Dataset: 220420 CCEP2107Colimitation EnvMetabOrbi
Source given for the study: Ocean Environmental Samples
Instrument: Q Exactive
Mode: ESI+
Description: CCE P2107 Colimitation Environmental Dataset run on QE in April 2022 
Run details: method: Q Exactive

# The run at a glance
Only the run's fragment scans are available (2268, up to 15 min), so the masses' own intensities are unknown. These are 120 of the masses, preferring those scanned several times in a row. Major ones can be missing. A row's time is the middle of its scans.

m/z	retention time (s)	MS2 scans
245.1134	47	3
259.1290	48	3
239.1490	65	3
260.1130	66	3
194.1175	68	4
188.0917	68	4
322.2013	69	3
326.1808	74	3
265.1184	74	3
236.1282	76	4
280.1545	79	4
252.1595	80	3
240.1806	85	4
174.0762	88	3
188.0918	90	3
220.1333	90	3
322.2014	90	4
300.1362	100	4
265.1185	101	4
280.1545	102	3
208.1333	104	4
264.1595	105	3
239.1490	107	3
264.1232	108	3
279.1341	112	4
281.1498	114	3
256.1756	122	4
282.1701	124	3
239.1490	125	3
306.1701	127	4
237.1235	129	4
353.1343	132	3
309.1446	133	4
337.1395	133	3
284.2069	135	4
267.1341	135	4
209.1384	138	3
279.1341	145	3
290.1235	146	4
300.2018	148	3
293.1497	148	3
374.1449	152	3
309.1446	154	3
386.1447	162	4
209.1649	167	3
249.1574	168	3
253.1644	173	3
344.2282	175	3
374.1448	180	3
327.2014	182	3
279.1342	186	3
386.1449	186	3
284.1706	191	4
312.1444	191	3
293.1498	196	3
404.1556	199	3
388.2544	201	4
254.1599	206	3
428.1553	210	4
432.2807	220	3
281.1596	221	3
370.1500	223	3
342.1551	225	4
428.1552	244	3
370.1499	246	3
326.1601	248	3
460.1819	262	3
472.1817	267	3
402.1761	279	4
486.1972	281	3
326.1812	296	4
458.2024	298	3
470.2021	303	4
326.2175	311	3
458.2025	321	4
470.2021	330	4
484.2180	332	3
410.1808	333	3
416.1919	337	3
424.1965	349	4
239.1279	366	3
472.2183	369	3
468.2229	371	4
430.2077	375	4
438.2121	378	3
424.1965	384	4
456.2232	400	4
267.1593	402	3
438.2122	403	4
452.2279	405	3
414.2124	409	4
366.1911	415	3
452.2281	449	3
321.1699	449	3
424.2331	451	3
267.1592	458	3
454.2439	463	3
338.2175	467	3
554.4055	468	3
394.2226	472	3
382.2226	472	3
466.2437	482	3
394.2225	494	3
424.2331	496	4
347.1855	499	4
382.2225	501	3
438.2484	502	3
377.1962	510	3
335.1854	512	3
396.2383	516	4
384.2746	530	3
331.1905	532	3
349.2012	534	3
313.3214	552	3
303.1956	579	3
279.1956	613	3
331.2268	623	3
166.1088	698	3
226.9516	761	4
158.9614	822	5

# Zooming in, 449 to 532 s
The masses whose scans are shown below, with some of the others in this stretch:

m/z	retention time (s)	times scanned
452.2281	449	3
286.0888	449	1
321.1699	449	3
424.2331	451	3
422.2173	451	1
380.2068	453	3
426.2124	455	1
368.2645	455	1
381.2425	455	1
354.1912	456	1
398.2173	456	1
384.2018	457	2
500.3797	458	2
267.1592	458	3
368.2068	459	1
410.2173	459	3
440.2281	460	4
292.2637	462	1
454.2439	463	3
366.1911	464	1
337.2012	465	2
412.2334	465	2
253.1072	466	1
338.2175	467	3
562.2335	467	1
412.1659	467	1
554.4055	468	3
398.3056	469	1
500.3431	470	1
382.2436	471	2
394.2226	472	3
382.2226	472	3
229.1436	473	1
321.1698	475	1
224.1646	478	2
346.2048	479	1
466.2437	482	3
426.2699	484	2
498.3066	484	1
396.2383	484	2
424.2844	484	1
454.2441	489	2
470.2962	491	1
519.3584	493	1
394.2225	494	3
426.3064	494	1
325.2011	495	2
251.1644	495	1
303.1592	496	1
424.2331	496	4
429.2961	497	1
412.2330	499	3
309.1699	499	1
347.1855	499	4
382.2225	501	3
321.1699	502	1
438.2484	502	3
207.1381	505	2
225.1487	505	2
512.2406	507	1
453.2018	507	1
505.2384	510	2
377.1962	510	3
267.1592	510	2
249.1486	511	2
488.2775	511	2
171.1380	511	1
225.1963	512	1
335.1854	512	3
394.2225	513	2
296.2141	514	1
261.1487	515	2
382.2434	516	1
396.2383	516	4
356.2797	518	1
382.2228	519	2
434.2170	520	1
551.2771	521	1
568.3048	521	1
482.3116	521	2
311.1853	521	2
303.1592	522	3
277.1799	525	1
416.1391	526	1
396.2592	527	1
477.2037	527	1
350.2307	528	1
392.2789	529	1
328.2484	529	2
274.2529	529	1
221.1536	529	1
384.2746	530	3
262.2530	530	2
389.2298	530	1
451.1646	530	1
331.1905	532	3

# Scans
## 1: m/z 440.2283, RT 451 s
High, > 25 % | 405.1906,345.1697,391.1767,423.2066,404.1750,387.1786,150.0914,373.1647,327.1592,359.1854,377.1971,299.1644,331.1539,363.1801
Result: The ion is C22H34NO8+. Confidence 1.00.
Fragment ions: m/z 150.0914 C9H12NO+; m/z 299.1644 C19H23O3+; m/z 327.1592 C20H23O4+; m/z 331.1539 C19H23O5+; m/z 345.1697 C20H25O5+; m/z 359.1854 C21H27O5+; m/z 363.1801 C20H27O6+; m/z 373.1647 C21H25O6+; m/z 377.1971 C21H29O6+; m/z 405.1906 C22H29O7+

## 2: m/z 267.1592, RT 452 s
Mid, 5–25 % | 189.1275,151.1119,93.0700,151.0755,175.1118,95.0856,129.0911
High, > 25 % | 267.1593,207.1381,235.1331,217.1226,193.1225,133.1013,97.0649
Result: The ion is C15H23O4+. Confidence 1.00.
Fragment ions: m/z 93.0700 C7H9+; m/z 95.0856 C7H11+; m/z 97.0649 C6H9O+; m/z 129.0911 C7H13O2+; m/z 133.1013 C10H13+; m/z 151.0755 C9H11O2+; m/z 151.1119 C10H15O+; m/z 175.1118 C12H15O+; m/z 189.1275 C13H17O+; m/z 193.1225 C12H17O2+; m/z 207.1381 C13H19O2+; m/z 217.1226 C14H17O2+; m/z 235.1331 C14H19O3+; m/z 267.1593 C15H23O4+ precursor

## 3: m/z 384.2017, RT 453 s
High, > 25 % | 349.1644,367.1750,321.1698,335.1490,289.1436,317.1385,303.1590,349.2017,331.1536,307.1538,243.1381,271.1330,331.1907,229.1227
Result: Likely formula C19H26O7 ([M+NH4]+, ion C19H30NO7+). Confidence 0.98.
Fragment ions: m/z 243.1381 C16H19O2+; m/z 271.1330 C17H19O3+; m/z 289.1436 C17H21O4+; m/z 303.1590 C18H23O4+; m/z 307.1538 C17H23O5+; m/z 317.1385 C18H21O5+; m/z 321.1698 C18H25O5+; m/z 331.1536 C19H23O5+; m/z 335.1490 C18H23O6+; m/z 349.1644 C19H25O6+; m/z 367.1750 C19H27O7+

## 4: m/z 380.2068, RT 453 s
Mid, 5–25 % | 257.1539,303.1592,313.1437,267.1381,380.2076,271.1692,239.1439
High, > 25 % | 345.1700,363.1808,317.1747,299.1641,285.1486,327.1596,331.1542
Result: Likely formula C20H26O6 ([M+NH4]+, ion C20H30NO6+). Confidence 0.98.
Fragment ions: m/z 239.1439 C17H19O+; m/z 257.1539 C17H21O2+; m/z 267.1381 C18H19O2+; m/z 271.1692 C18H23O2+; m/z 285.1486 C18H21O3+; m/z 299.1641 C19H23O3+; m/z 303.1592 C18H23O4+; m/z 313.1437 C19H21O4+; m/z 317.1747 C19H25O4+; m/z 327.1596 C20H23O4+; m/z 331.1542 C19H23O5+; m/z 345.1700 C20H25O5+; m/z 363.1808 C20H27O6+; m/z 380.2076 C20H30NO6+ precursor

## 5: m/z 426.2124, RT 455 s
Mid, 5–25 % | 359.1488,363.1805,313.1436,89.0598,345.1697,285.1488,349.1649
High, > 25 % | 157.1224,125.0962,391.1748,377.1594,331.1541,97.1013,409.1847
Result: Likely formula C21H28O8 ([M+NH4]+, ion C21H32NO8+). Confidence 0.96.
Fragment ions: m/z 89.0598 C4H9O2+; m/z 97.1013 C7H13+; m/z 125.0962 C8H13O+; m/z 157.1224 C9H17O2+; m/z 285.1488 C18H21O3+; m/z 313.1436 C19H21O4+; m/z 331.1541 C19H23O5+; m/z 345.1697 C20H25O5+; m/z 349.1649 C19H25O6+; m/z 359.1488 C20H23O6+; m/z 363.1805 C20H27O6+; m/z 377.1594 C20H25O7+; m/z 391.1748 C21H27O7+

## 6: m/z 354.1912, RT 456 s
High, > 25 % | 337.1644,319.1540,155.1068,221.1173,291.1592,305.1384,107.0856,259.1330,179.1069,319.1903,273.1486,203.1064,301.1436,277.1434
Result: The ion is C18H28NO6+. Confidence 1.00.
Fragment ions: m/z 107.0856 C8H11+; m/z 155.1068 C9H15O2+; m/z 179.1069 C11H15O2+; m/z 203.1064 C13H15O2+; m/z 221.1173 C13H17O3+; m/z 259.1330 C16H19O3+; m/z 273.1486 C17H21O3+; m/z 277.1434 C16H21O4+; m/z 291.1592 C17H23O4+; m/z 301.1436 C18H21O4+; m/z 305.1384 C17H21O5+; m/z 319.1540 C18H23O5+; m/z 337.1644 C18H25O6+

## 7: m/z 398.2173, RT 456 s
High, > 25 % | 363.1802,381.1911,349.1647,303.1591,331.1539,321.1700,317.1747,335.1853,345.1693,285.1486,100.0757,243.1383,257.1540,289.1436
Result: The ion is C20H32NO7+. Confidence 1.00.
Fragment ions: m/z 257.1540 C17H21O2+; m/z 285.1486 C18H21O3+; m/z 289.1436 C17H21O4+; m/z 303.1591 C18H23O4+; m/z 317.1747 C19H25O4+; m/z 321.1700 C18H25O5+; m/z 331.1539 C19H23O5+; m/z 335.1853 C19H27O5+; m/z 345.1693 C20H25O5+; m/z 349.1647 C19H25O6+; m/z 363.1802 C20H27O6+; m/z 381.1911 C20H29O7+

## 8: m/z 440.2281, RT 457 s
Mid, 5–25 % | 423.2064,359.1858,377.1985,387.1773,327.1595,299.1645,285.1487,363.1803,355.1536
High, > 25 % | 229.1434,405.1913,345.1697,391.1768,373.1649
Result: Likely formula C22H30O8 ([M+NH4]+, ion C22H34NO8+). Confidence 0.97.
Fragment ions: m/z 229.1434 C12H21O4+; m/z 299.1645 C19H23O3+; m/z 327.1595 C20H23O4+; m/z 345.1697 C20H25O5+; m/z 355.1536 C21H23O5+; m/z 359.1858 C21H27O5+; m/z 363.1803 C20H27O6+; m/z 373.1649 C21H25O6+; m/z 405.1913 C22H29O7+

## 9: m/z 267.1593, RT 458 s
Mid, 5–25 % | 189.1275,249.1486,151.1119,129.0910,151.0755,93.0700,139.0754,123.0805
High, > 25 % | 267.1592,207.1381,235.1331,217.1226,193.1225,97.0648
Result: The ion is C15H23O4+. Confidence 1.00.
Fragment ions: m/z 93.0700 C7H9+; m/z 97.0648 C6H9O+; m/z 123.0805 C8H11O+; m/z 129.0910 C7H13O2+; m/z 139.0754 C8H11O2+; m/z 151.0755 C9H11O2+; m/z 151.1119 C10H15O+; m/z 189.1275 C13H17O+; m/z 193.1225 C12H17O2+; m/z 207.1381 C13H19O2+; m/z 217.1226 C14H17O2+; m/z 235.1331 C14H19O3+; m/z 249.1486 C15H21O3+; m/z 267.1592 C15H23O4+ precursor

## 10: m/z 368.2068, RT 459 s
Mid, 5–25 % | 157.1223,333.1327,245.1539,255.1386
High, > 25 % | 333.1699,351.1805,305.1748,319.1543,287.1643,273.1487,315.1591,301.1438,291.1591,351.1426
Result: Likely formula C19H26O6 ([M+NH4]+, ion C19H30NO6+). Confidence 0.99.
Fragment ions: m/z 157.1223 C9H17O2+; m/z 245.1539 C16H21O2+; m/z 255.1386 C17H19O2+; m/z 273.1487 C17H21O3+; m/z 287.1643 C18H23O3+; m/z 291.1591 C17H23O4+; m/z 301.1438 C18H21O4+; m/z 305.1748 C18H25O4+; m/z 315.1591 C19H23O4+; m/z 319.1543 C18H23O5+; m/z 333.1699 C19H25O5+; m/z 351.1805 C19H27O6+

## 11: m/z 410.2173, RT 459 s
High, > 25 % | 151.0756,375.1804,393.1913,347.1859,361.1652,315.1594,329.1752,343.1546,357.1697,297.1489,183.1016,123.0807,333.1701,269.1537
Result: Likely formula C21H28O7 ([M+NH4]+, ion C21H32NO7+). Confidence 0.99.
Fragment ions: m/z 123.0807 C8H11O+; m/z 151.0756 C9H11O2+; m/z 183.1016 C10H15O3+; m/z 269.1537 C18H21O2+; m/z 297.1489 C19H21O3+; m/z 315.1594 C19H23O4+; m/z 329.1752 C20H25O4+; m/z 333.1701 C19H25O5+; m/z 343.1546 C20H23O5+; m/z 347.1859 C20H27O5+; m/z 357.1697 C21H25O5+; m/z 361.1652 C20H25O6+; m/z 375.1804 C21H27O6+; m/z 393.1913 C21H29O7+

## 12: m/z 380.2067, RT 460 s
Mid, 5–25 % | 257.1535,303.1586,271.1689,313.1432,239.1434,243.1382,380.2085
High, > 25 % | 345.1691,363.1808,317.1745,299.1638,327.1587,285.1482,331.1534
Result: Likely formula C20H26O6 ([M+NH4]+, ion C20H30NO6+). Confidence 0.97.
Fragment ions: m/z 239.1434 C17H19O+; m/z 243.1382 C16H19O2+; m/z 257.1535 C17H21O2+; m/z 271.1689 C18H23O2+; m/z 285.1482 C18H21O3+; m/z 299.1638 C19H23O3+; m/z 303.1586 C18H23O4+; m/z 313.1432 C19H21O4+; m/z 317.1745 C19H25O4+; m/z 327.1587 C20H23O4+; m/z 331.1534 C19H23O5+; m/z 345.1691 C20H25O5+; m/z 363.1808 C20H27O6+; m/z 380.2085 C20H30NO6+ precursor

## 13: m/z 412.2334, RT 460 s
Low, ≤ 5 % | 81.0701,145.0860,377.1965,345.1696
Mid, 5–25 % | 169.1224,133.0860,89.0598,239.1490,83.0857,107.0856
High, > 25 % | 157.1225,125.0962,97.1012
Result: Likely formula C21H30O7 ([M+NH4]+, ion C21H34NO7+). Confidence 0.92.
Fragment ions: m/z 83.0857 C6H11+; m/z 89.0598 C4H9O2+; m/z 97.1012 C7H13+; m/z 107.0856 C8H11+; m/z 125.0962 C8H13O+; m/z 133.0860 C6H13O3+; m/z 157.1225 C9H17O2+; m/z 169.1224 C10H17O2+; m/z 239.1490 C10H23O6+

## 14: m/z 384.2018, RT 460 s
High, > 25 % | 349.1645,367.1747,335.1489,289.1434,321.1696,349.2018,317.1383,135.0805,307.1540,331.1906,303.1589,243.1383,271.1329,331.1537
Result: Likely formula C19H26O7 ([M+NH4]+, ion C19H30NO7+). Confidence 0.98.
Fragment ions: m/z 135.0805 C9H11O+; m/z 243.1383 C16H19O2+; m/z 271.1329 C17H19O3+; m/z 289.1434 C17H21O4+; m/z 303.1589 C18H23O4+; m/z 307.1540 C17H23O5+; m/z 317.1383 C18H21O5+; m/z 321.1696 C18H25O5+; m/z 331.1537 C19H23O5+; m/z 335.1489 C18H23O6+; m/z 349.1645 C19H25O6+; m/z 367.1747 C19H27O7+

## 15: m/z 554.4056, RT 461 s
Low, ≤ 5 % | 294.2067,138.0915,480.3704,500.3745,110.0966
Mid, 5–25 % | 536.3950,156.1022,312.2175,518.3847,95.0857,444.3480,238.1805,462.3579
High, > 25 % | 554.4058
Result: Likely formula C31H55NO7 ([M+H]+, ion C31H56NO7+). Confidence 0.88.
Fragment ions: m/z 95.0857 C7H11+; m/z 110.0966 C7H12N+; m/z 138.0915 C8H12NO+; m/z 156.1022 C8H14NO2+; m/z 238.1805 C14H24NO2+; m/z 294.2067 C17H28NO3+; m/z 312.2175 C17H30NO4+; m/z 444.3480 C28H46NO3+; m/z 462.3579 C28H48NO4+; m/z 500.3745 C31H50NO4+; m/z 518.3847 C31H52NO5+; m/z 536.3950 C31H54NO6+; m/z 554.4058 C31H56NO7+ precursor

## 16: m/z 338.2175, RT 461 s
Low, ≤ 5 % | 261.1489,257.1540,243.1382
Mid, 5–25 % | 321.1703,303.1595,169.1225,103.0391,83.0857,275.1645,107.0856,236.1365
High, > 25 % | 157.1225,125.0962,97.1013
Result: Likely formula C15H28O7 ([M+NH4]+, ion C15H32NO7+). Confidence 0.98.
Fragment ions: m/z 83.0857 C6H11+; m/z 97.1013 C7H13+; m/z 103.0391 C4H7O3+; m/z 107.0856 C8H11+; m/z 125.0962 C8H13O+; m/z 157.1225 C9H17O2+; m/z 169.1225 C10H17O2+

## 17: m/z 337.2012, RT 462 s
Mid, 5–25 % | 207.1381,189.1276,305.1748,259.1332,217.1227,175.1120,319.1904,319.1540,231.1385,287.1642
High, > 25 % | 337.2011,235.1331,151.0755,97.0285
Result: The ion is C19H29O5+. Confidence 1.00.
Fragment ions: m/z 97.0285 C5H5O2+; m/z 151.0755 C9H11O2+; m/z 175.1120 C12H15O+; m/z 189.1276 C13H17O+; m/z 207.1381 C13H19O2+; m/z 217.1227 C14H17O2+; m/z 231.1385 C15H19O2+; m/z 235.1331 C14H19O3+; m/z 259.1332 C16H19O3+; m/z 287.1642 C18H23O3+; m/z 305.1748 C18H25O4+; m/z 319.1904 C19H27O4+; m/z 337.2011 C19H29O5+ precursor

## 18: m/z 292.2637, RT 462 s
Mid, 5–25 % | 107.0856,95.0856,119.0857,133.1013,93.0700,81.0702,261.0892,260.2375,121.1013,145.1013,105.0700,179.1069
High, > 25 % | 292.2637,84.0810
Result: Best ion formula, uncertain: C19H34NO+. Confidence 0.81.
Ranked candidates for C19H33NO [M+H]+: CC12CC(O)C3C(CCC4CCCCC43C)C1CCC2N, p=23%; CC12CCC3C(CCC4CC(O)CCC43C)C1CCC2N, p=4%; CC12CCC3C(CCC4CC(N)CCC43C)C1CCC2O, p=3%; something else, p=70%
Fragment ions: m/z 81.0702 C6H9+; m/z 84.0810 C5H10N+; m/z 93.0700 C7H9+; m/z 95.0856 C7H11+; m/z 105.0700 C8H9+; m/z 107.0856 C8H11+; m/z 119.0857 C9H11+; m/z 121.1013 C9H13+; m/z 133.1013 C10H13+; m/z 145.1013 C11H13+; m/z 260.2375 C18H30N+; m/z 292.2637 C19H34NO+ precursor

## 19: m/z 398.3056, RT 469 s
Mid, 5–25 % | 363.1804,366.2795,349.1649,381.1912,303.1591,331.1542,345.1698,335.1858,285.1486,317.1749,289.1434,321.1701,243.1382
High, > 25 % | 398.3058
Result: Precursor loses CH4O to 366.2795.

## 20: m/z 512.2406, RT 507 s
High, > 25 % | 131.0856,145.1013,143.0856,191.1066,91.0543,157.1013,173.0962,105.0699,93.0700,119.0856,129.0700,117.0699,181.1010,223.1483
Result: Tentative formulas, best first: C25H39NO8P+, score 0.68. If right, neutral C25H38NO8P, [M+H]+. If C25H39NO8P+: assigned ions: 223.1483 C17H19+, 191.1066 C12H15O2+, 181.1010 C14H13+, 173.0962 C12H13O+, 157.1013 C12H13+, 145.1013 C11H13+, 143.0856 C11H11+, 131.0856 C10H11+, 129.0700 C10H9+, 119.0856 C9H11+, 117.0699 C9H9+, 105.0699 C8H9+, 93.0700 C7H9+, 91.0543 C7H7+.

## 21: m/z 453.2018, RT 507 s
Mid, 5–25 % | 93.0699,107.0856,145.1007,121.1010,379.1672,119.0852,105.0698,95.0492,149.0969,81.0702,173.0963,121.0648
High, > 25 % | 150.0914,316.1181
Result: Best ion formula, uncertain: C25H29N2O6+. This scan alone may not settle the call. Confidence 0.87.
Fragment ions: m/z 81.0702 C6H9+; m/z 93.0699 C7H9+; m/z 95.0492 C6H7O+; m/z 105.0698 C8H9+; m/z 107.0856 C8H11+; m/z 119.0852 C9H11+; m/z 121.0648 C8H9O+; m/z 121.1010 C9H13+; m/z 145.1007 C11H13+; m/z 149.0969 C10H13O+; m/z 150.0914 C9H12NO+; m/z 173.0963 C12H13O+; m/z 316.1181 C17H18NO5+

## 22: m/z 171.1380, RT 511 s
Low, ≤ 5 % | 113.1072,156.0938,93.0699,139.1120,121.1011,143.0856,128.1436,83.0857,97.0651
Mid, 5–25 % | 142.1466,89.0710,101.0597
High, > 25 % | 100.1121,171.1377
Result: Likely formula C10H18O2 ([M+H]+, ion C10H19O2+). Much of the strong signal is not assigned to this ion.

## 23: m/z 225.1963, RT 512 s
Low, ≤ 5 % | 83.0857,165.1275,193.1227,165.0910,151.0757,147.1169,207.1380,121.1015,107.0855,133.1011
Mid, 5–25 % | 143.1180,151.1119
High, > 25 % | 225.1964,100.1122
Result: [M+H]+ of C13H24N2O, probably Dicyclohexylurea, O=C(NC1CCCCC1)NC1CCCCC1. Confidence 0.71.
Ranked candidates for C13H24N2O [M+H]+: Dicyclohexylurea, O=C(NC1CCCCC1)NC1CCCCC1, p=71%; something else, p=29%
Fragment ions: m/z 83.0857 C6H11+ from *C1CCCCC1; m/z 100.1122 C6H14N+ from *NC1CCCCC1; m/z 107.0855 C8H11+; m/z 121.1015 C9H13+; m/z 133.1011 C10H13+; m/z 143.1180 C7H15N2O+ from *NC(=O)NC1CCCCC1; m/z 147.1169 C11H15+; m/z 151.1119 C10H15O+; m/z 165.1275 C11H17O+; m/z 225.1964 C13H25N2O+ precursor

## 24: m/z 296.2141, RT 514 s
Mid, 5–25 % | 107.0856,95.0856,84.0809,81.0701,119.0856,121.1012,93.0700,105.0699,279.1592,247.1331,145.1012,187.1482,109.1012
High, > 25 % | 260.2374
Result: Best ion formula, uncertain: C18H31ClN+. Confidence 0.78.
Ranked candidates for C18H30ClN [M+H]+: CCCC=C(C)C(=CC(C)=C(C)Cl)N=C(C)CCCC, p=10%; something else, p=90%
Fragment ions: m/z 81.0701 C6H9+; m/z 84.0809 C5H10N+; m/z 93.0700 C7H9+; m/z 95.0856 C7H11+; m/z 105.0699 C8H9+; m/z 107.0856 C8H11+; m/z 109.1012 C8H13+; m/z 119.0856 C9H11+; m/z 121.1012 C9H13+; m/z 145.1012 C11H13+; m/z 260.2374 C18H30N+

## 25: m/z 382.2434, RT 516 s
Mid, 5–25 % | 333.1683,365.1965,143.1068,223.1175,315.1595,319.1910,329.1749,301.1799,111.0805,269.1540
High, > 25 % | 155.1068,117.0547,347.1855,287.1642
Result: Likely formula C17H32O8 ([M+NH4]+, ion C17H36NO8+). This scan alone may not settle the call. Confidence 0.81.
Fragment ions: m/z 111.0805 C7H11O+; m/z 117.0547 C5H9O3+; m/z 143.1068 C8H15O2+; m/z 155.1068 C9H15O2+; m/z 223.1175 C9H19O6+

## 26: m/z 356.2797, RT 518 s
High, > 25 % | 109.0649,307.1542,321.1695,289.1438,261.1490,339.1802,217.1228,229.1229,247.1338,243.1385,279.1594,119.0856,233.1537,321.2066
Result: The ion is C20H38NO4+. Much of the strong signal is not assigned to this ion.

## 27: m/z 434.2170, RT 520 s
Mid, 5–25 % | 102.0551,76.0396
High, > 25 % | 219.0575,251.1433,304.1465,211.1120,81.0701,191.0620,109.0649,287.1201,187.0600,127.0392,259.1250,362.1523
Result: Best ion formula, uncertain: C23H32NO7+. Confidence 0.55.
Fragment ions: m/z 81.0701 C6H9+; m/z 109.0649 C7H9O+; m/z 127.0392 C6H7O3+; m/z 187.0600 C8H11O5+; m/z 211.1120 C15H15O+; m/z 251.1433 C18H19O+; m/z 304.1465 C21H20O2+•; m/z 362.1523 C23H22O4+•

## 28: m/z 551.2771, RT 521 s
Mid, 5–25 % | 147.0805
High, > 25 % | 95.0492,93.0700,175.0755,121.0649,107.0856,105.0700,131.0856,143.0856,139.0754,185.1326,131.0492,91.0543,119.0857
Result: By mass alone: 143.0856 C11H11+, 139.0754 C8H11O2+, 131.0856 C10H11+, 121.0649 C8H9O+, 119.0857 C9H11+, 107.0856 C8H11+, 105.0700 C8H9+, 95.0492 C6H7O+, 93.0700 C7H9+, 91.0543 C7H7+. Often a marker: 91.0543 (benzyl or tropylium); isomers are possible. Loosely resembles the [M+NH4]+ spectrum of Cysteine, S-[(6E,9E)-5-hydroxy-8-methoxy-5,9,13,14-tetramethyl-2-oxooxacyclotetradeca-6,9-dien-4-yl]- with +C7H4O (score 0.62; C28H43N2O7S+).

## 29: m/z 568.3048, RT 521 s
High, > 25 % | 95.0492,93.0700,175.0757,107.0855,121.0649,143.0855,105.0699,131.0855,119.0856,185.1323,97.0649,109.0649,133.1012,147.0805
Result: By mass alone: 143.0855 C11H11+, 133.1012 C10H13+, 131.0855 C10H11+, 121.0649 C8H9O+, 119.0856 C9H11+, 109.0649 C7H9O+, 107.0855 C8H11+, 105.0699 C8H9+, 97.0649 C6H9O+, 95.0492 C6H7O+, 93.0700 C7H9+. Tentative formulas, best first: C28H46N3O7S+, score 0.44.

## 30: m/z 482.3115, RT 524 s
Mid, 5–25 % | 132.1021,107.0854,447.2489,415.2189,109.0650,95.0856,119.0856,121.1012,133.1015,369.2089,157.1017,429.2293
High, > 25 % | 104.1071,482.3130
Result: Best ion formula, uncertain: C26H44NO7+. Confidence 0.89.
Fragment ions: m/z 95.0856 C7H11+; m/z 104.1071 C5H14NO+; m/z 107.0854 C8H11+; m/z 109.0650 C7H9O+; m/z 119.0856 C9H11+; m/z 121.1012 C9H13+; m/z 132.1021 C6H14NO2+; m/z 133.1015 C10H13+; m/z 157.1017 C12H13+; m/z 482.3130 C26H44NO7+ precursor

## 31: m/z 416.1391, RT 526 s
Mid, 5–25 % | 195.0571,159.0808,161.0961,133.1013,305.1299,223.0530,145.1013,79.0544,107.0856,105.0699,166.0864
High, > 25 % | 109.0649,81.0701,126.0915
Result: Likely formula C20H27Cl2NO4 ([M+H]+, ion C20H28Cl2NO4+). This scan alone may not settle the call. Confidence 0.78.
Fragment ions: m/z 79.0544 C6H7+; m/z 81.0701 C6H9+; m/z 105.0699 C8H9+; m/z 107.0856 C8H11+; m/z 109.0649 C7H9O+; m/z 126.0915 C7H12NO+; m/z 133.1013 C10H13+; m/z 145.1013 C11H13+; m/z 159.0808 C11H11O+; m/z 161.0961 C11H13O+; m/z 166.0864 C9H12NO2+; m/z 195.0571 C11H12ClO+; m/z 223.0530 C12H12ClO2+; m/z 305.1299 C18H22ClO2+

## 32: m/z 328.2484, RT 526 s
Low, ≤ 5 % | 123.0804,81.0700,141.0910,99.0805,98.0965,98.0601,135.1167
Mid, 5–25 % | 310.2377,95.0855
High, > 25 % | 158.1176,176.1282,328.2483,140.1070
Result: Level 3: C18H33NO4 | [M+H]+ | CC(C)CC1NC(=O)CCCCCCCC(C)OC(=O)CC1O or isomer.
Fragment ions: m/z 123.0804 C8H11O+; m/z 135.1167 C10H15+; m/z 140.1070 C8H14NO+; m/z 158.1176 C8H16NO2+; m/z 176.1282 C8H18NO3+; m/z 310.2377 C18H32NO3+; m/z 328.2483 C18H34NO4+ precursor

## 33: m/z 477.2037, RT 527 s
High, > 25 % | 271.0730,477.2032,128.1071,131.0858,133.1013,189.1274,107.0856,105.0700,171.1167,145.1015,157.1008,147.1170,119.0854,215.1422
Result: By mass alone: 171.1167 C13H15+, 157.1008 C12H13+, 147.1170 C11H15+, 145.1015 C11H13+, 133.1013 C10H13+, 131.0858 C10H11+, 128.1071 C7H14NO+, 119.0854 C9H11+, 107.0856 C8H11+, 105.0700 C8H9+.

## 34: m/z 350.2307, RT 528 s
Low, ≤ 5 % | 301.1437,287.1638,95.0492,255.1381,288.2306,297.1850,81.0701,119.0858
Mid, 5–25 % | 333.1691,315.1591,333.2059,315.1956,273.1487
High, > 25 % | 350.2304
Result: Appears at about the same time as scan 32, and the two masses fit one molecule, C18H33NO4, as [M+H]+ there and [M+Na]+ here. The ion is then C18H33NNaO4+.
Fragment ions: m/z 81.0701 C6H9+; m/z 95.0492 C6H7O+; m/z 119.0858 C9H11+; m/z 288.2306 C17H31NNaO+; m/z 350.2304 C18H33NNaO4+ precursor

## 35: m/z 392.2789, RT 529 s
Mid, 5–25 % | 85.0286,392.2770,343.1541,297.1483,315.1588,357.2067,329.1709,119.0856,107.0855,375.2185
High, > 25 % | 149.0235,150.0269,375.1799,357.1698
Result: By mass alone: 119.0856 C9H11+, 107.0855 C8H11+, 85.0286 C4H5O2+.

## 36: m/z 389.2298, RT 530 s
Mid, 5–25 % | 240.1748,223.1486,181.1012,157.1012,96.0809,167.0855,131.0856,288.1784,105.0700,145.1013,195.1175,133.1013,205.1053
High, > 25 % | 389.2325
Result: Likely formula C21H34O5 ([M+Na]+, ion C21H34NaO5+). Confidence 0.77.
Fragment ions: m/z 105.0700 C8H9+; m/z 131.0856 C10H11+; m/z 133.1013 C10H13+; m/z 145.1013 C11H13+; m/z 157.1012 C12H13+; m/z 167.0855 C13H11+; m/z 181.1012 C14H13+; m/z 195.1175 C15H15+; m/z 389.2325 C21H34NaO5+ precursor

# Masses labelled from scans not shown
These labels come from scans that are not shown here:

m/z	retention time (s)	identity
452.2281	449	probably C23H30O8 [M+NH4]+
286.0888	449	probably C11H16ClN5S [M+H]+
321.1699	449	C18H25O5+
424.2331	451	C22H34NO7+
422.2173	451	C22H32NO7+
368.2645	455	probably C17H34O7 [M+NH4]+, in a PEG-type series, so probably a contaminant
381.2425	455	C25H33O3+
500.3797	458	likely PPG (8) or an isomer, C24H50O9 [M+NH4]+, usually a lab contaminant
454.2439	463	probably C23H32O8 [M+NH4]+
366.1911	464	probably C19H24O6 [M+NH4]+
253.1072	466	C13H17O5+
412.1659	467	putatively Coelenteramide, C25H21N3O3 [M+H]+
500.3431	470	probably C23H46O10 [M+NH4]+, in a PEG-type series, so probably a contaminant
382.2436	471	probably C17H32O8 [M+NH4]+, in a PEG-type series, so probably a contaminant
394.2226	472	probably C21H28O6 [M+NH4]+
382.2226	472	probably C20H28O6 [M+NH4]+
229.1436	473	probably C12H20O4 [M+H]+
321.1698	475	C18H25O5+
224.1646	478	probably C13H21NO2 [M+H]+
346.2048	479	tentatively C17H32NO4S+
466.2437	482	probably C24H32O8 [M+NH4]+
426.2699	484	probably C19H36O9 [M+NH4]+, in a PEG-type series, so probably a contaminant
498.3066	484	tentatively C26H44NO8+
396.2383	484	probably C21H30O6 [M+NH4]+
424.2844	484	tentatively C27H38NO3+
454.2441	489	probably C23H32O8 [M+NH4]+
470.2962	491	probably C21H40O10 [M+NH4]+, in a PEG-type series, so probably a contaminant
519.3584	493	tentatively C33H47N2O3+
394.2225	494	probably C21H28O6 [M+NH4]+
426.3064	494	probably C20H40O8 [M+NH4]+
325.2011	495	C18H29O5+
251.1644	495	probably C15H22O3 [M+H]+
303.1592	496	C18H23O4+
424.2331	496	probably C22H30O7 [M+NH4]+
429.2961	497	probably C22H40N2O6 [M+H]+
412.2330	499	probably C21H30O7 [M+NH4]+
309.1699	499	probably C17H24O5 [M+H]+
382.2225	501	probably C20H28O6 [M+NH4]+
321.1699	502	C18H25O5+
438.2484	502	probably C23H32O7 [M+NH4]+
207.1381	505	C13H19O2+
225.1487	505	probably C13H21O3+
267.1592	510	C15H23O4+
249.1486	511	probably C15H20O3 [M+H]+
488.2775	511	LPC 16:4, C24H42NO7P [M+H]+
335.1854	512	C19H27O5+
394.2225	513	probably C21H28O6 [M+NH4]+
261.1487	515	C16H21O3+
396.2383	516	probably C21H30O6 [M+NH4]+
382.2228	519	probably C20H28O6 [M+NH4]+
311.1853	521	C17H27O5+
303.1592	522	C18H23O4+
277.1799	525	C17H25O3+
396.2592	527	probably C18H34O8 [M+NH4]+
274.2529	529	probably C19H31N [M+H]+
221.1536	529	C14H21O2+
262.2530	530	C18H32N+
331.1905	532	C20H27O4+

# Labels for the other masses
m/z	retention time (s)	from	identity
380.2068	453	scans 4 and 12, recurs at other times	probably C20H26O6 [M+NH4]+ (perhaps background, or a peak's tail)
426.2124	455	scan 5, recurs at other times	probably C21H28O8 [M+NH4]+ (perhaps background, or a peak's tail)
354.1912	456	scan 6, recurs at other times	C18H28NO6+ (perhaps background, or a peak's tail)
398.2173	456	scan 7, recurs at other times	C20H32NO7+ (perhaps background, or a peak's tail)
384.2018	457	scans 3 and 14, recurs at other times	probably C19H26O7 [M+NH4]+ (perhaps background, or a peak's tail)
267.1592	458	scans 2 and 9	C15H23O4+
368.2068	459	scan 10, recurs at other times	probably C19H26O6 [M+NH4]+ (perhaps background, or a peak's tail)
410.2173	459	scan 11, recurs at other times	probably C21H28O7 [M+NH4]+ (perhaps background, or a peak's tail)
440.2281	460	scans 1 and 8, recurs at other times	probably C22H30O8 [M+NH4]+ (perhaps background, or a peak's tail)
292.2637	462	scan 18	tentatively C19H34NO+
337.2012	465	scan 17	C19H29O5+
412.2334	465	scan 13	probably C21H30O7 [M+NH4]+
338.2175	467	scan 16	probably C15H28O7 [M+NH4]+, in a PEG-type series, so probably a contaminant
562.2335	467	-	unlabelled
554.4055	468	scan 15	probably C31H55NO7 [M+H]+
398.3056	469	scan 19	unlabelled
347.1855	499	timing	probably [M+H-H2O]+ of the molecule that gives 382.2225 (C20H28O6)
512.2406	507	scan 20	unlabelled
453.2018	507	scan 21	tentatively C25H29N2O6+
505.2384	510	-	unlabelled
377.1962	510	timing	probably [M+H]+ of the molecule that gives 394.2225 (C21H28O6)
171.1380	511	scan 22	probably C10H18O2 [M+H]+ (the spectrum may be mixed)
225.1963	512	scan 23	likely Dicyclohexylurea, C13H24N2O [M+H]+, usually a lab contaminant
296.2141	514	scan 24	tentatively C18H31ClN+
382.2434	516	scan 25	probably C17H32O8 [M+NH4]+, in a PEG-type series, so probably a contaminant
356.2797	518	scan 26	probably C20H38NO4+ (the spectrum may be mixed)
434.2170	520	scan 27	tentatively C23H32NO7+
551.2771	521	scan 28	unlabelled
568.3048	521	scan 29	unlabelled
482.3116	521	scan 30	tentatively C26H44NO7+
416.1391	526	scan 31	probably C20H27Cl2NO4 [M+H]+
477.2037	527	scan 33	unlabelled
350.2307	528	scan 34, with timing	probably [M+Na]+ of the molecule that gives 328.2484 (tentatively CC(C)CC1NC(=O)CCCCCCCC(C)OC(=O)CC1O or an isomer)
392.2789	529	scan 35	unlabelled
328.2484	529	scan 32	tentatively CC(C)CC1NC(=O)CCCCCCCC(C)OC(=O)CC1O or an isomer, C18H33NO4 [M+H]+
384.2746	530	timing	probably [M+NH4]+ of the molecule that gives 389.2298 (C21H34O5)
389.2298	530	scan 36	probably C21H34O5 [M+Na]+
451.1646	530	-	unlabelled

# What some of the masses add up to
- At 501 s, 2 masses probably come from one molecule, C20H28O6: 382.2225 [M+NH4]+ and 347.1855 [M+H-H2O]+.
- At 513 s, 2 masses probably come from one molecule, C21H28O6: 394.2225 [M+NH4]+ and 377.1962 [M+H]+.
- At 529 s, 2 masses probably come from one molecule, tentatively CC(C)CC1NC(=O)CCCCCCCC(C)OC(=O)CC1O or an isomer (C18H33NO4): 328.2484 [M+H]+ and 350.2307 [M+Na]+.
- At 530 s, 2 masses probably come from one molecule, C21H34O5: 389.2298 [M+Na]+ and 384.2746 [M+NH4]+.